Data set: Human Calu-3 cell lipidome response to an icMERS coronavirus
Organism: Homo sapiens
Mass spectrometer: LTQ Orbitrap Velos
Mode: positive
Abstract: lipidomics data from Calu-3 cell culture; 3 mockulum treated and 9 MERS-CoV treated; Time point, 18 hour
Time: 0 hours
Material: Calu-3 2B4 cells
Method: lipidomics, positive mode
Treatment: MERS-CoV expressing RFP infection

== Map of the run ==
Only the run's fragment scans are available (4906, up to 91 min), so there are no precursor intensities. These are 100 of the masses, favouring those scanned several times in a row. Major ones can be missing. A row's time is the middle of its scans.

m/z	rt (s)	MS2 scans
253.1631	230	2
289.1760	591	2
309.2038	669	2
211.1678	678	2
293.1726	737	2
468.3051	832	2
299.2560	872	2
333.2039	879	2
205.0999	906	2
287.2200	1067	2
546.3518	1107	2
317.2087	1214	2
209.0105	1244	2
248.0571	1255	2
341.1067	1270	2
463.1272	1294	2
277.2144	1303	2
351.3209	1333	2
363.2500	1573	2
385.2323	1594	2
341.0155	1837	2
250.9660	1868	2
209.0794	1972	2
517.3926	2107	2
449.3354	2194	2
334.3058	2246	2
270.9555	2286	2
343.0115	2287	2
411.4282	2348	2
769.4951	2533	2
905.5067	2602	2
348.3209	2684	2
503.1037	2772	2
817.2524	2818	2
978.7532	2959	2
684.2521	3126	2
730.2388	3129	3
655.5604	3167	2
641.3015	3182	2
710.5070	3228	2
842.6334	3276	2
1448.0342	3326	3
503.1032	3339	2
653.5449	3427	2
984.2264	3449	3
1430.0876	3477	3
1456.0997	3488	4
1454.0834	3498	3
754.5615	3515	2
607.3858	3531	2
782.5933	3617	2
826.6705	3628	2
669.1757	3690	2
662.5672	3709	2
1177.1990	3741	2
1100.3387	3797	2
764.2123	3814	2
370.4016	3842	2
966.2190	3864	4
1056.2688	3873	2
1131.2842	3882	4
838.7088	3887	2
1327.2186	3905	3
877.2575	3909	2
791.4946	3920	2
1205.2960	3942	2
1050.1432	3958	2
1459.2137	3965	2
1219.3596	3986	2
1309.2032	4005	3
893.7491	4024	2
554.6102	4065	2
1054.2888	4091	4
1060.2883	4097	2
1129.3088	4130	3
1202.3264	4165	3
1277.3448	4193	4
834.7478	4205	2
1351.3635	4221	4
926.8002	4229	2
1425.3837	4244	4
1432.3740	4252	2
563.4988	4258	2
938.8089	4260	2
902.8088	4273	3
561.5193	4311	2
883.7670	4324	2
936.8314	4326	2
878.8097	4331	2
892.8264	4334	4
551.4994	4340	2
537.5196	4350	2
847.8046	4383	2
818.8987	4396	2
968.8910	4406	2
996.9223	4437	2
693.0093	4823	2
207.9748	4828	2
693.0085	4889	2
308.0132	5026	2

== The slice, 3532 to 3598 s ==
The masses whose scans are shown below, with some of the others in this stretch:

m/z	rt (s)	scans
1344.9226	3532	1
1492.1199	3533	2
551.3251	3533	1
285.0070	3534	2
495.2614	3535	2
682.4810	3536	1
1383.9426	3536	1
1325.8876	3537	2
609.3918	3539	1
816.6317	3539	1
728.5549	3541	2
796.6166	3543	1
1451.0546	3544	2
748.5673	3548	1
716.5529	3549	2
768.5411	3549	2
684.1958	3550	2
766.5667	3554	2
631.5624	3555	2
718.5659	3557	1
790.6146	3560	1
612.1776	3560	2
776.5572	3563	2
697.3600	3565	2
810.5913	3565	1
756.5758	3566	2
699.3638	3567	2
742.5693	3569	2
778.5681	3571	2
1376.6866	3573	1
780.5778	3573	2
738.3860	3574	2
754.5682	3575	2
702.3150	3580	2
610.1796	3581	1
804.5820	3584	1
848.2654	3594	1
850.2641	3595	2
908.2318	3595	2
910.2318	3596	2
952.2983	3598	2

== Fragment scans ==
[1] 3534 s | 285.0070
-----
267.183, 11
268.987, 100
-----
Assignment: Likely siloxane background ion. A better scan would help confirm this. Estimated probability 0.93.

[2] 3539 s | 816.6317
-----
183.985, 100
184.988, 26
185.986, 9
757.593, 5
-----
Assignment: Tentative composition C46H89NO8P+. The selected precursor is its M+2 isotope peak.

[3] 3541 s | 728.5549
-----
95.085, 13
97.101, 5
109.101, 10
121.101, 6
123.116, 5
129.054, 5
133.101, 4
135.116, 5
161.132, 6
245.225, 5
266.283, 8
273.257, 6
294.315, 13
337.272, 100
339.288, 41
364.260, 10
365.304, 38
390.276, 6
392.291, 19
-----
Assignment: C41H79NO7P+; most likely C41H78NO7P as [M+H]+. No structure assigned. Estimated probability 0.99.
Peaks:
95.085: C7H11+
97.101: C7H13+
109.101: C8H13+
121.101: C9H13+
123.116: C9H15+
129.054: C6H9O3+
133.101: C10H13+
135.116: C10H15+
161.132: C12H17+
245.225: C18H29+
266.283: C18H36N+
273.257: C20H33+
294.315: C20H40N+
337.272: C21H37O3+
339.288: C21H39O3+
364.260: C18H39NO4P+
365.304: C23H41O3+
390.276: C20H41NO4P+
392.291: C20H43NO4P+

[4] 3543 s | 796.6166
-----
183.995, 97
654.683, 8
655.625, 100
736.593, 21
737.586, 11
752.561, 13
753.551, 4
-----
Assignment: Tentative composition C46H87NO7P+. A better scan would help confirm this. Estimated probability 0.71.
Peaks:
655.625: C44H81NO2+•

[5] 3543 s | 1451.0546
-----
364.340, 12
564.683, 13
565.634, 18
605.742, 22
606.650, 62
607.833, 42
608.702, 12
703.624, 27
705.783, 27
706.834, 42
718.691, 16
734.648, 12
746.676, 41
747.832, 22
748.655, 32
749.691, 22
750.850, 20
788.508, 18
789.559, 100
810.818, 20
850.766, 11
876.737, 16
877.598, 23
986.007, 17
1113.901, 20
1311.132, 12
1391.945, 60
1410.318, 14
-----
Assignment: Tentative composition C79H154NO17P2+. A better scan would help confirm this. Much of the strong signal is not assigned to this ion.

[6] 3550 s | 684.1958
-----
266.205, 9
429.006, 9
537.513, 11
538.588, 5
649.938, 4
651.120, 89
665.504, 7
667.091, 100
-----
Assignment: Likely siloxane background ion. A better scan would help confirm this. Estimated probability 0.93.

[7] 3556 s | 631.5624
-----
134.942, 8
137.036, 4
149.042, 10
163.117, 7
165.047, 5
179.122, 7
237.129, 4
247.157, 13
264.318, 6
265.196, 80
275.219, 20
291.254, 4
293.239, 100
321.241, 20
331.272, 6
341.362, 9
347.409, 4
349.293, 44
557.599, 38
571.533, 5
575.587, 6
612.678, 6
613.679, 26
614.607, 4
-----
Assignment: Tentative composition C41H75O4+. A better scan would help confirm this.

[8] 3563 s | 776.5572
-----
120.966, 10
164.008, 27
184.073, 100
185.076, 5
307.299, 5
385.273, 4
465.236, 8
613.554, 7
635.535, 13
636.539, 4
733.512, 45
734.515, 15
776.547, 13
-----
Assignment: Tentative composition C45H79NO7P+. A better scan would help confirm this. Estimated probability 0.69.
Peaks:
184.073: C5H15NO4P+
307.299: C21H39O+
385.273: C25H37O3+
613.554: C41H73O3+
733.512: C43H74O7P+
776.547: precursor

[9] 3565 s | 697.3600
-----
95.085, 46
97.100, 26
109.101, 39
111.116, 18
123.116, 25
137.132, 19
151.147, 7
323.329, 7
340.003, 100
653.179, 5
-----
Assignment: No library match. Formula: undetermined. By mass alone: 151.147 C11H19+, 137.132 C10H17+, 123.116 C9H15+, 111.116 C8H15+, 109.101 C8H13+, 97.100 C7H13+, 95.085 C7H11+.

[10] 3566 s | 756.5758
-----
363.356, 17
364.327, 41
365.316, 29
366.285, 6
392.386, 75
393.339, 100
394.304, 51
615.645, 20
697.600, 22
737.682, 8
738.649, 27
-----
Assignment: The ion is C43H81NO7P+. Estimated probability 0.91. Likely class: Glycerophospholipids. The selected precursor is its M+2 isotope peak.

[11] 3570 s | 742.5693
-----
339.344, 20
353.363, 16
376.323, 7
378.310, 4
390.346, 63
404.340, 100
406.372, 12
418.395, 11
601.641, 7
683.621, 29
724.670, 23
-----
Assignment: Tentative composition C42H81NO7P+. A better scan would help confirm this. Estimated probability 0.69.
Peaks:
390.346: C26H46O2+•

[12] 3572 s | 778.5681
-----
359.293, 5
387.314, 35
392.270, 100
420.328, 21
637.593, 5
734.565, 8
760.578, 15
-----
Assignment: The ion is C45H81NO7P+. A better scan would help confirm this. Estimated probability 0.97.
Peaks:
359.293: C24H39O2+

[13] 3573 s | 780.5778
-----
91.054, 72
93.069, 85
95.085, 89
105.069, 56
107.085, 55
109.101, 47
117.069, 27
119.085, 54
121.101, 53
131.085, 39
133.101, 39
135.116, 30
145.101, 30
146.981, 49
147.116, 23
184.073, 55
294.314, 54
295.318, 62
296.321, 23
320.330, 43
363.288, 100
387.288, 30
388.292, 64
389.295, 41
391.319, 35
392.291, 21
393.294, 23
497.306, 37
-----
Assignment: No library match. Formula: undetermined. By mass alone: 147.116 C11H15+, 145.101 C11H13+, 135.116 C10H15+, 133.101 C10H13+, 131.085 C10H11+, 121.101 C9H13+, 119.085 C9H11+, 117.069 C9H9+, 109.101 C8H13+, 107.085 C8H11+, 105.069 C8H9+, 95.085 C7H11+, 93.069 C7H9+, 91.054 C7H7+. Commonly read as 91.054 (benzyl or tropylium), though other structures fit.

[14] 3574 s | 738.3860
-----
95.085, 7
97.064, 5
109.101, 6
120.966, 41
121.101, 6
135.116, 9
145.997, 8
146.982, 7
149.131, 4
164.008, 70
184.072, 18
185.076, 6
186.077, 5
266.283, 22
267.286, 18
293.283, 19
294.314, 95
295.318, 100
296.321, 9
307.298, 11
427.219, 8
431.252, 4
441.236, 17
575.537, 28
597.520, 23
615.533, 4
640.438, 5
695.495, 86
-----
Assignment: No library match. Formula: undetermined. By mass alone: 135.116 C10H15+, 121.101 C9H13+, 109.101 C8H13+, 97.064 C6H9O+, 95.085 C7H11+.

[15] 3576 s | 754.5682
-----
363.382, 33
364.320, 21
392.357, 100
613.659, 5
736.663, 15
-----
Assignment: The ion is C43H81NO7P+. Estimated probability 0.98. Likely class: Glycerophospholipids. A better scan would help confirm this.
Peaks:
364.320: C23H42NO2+

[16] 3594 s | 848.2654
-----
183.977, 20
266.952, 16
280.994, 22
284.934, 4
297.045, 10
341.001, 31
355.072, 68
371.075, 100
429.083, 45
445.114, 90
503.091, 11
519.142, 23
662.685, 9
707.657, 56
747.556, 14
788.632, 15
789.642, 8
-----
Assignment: Likely siloxane background ion. A better scan would help confirm this. Estimated probability 0.93.

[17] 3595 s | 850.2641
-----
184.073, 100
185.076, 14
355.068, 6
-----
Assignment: Likely siloxane background ion. A better scan would help confirm this. Estimated probability 0.93.

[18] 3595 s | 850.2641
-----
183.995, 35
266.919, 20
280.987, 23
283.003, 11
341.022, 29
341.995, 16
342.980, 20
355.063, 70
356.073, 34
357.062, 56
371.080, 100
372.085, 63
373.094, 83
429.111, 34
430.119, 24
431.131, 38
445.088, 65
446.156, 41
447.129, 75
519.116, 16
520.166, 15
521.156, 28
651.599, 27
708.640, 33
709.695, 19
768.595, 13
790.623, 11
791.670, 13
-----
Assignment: Likely siloxane background ion. A better scan would help confirm this. Estimated probability 0.93.

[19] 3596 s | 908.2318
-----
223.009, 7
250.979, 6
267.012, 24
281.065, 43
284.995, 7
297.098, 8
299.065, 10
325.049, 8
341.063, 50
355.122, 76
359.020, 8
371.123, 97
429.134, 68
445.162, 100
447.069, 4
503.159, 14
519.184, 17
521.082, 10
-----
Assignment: Likely siloxane background ion. A better scan would help confirm this. Estimated probability 0.93.

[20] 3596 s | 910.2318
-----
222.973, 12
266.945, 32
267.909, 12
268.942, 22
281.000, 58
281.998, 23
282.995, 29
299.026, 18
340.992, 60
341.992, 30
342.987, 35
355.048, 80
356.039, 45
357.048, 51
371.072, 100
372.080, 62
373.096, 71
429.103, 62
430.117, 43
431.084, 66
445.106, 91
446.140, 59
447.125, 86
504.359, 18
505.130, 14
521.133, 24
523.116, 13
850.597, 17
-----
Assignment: Likely siloxane background ion. A better scan would help confirm this. Estimated probability 0.93.

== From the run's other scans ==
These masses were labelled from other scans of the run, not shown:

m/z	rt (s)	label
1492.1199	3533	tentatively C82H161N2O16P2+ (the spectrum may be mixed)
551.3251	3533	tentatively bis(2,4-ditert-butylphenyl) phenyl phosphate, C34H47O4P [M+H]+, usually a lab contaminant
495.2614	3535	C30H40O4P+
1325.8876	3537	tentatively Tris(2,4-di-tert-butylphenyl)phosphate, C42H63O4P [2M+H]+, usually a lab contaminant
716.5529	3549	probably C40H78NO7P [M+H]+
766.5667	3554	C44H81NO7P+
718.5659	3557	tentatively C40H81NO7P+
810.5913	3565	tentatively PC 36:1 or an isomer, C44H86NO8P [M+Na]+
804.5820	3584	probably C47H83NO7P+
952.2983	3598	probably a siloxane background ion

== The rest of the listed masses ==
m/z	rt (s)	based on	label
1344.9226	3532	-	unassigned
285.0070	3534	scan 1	probably a siloxane background ion
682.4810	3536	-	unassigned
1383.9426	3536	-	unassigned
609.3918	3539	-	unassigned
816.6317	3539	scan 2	perhaps an isotope peak of C46H89NO8P+
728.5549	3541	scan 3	probably C41H78NO7P [M+H]+
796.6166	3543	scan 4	tentatively C46H87NO7P+
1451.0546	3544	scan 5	tentatively C79H154NO17P2+ (the spectrum may be mixed)
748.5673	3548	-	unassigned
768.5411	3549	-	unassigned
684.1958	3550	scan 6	probably a siloxane background ion
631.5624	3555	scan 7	tentatively C41H75O4+
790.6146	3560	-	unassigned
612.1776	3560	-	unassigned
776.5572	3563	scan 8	tentatively C45H79NO7P+
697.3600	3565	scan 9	unassigned
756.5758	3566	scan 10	perhaps an isotope peak of C43H81NO7P+
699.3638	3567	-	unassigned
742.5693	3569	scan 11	tentatively C42H81NO7P+
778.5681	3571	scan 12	probably C45H81NO7P+
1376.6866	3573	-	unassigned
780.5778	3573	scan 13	unassigned
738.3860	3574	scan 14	unassigned
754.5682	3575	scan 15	probably C43H81NO7P+
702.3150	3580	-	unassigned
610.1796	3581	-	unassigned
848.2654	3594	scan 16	probably a siloxane background ion
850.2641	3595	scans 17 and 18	probably a siloxane background ion
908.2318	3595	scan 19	probably a siloxane background ion
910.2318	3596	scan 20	probably a siloxane background ion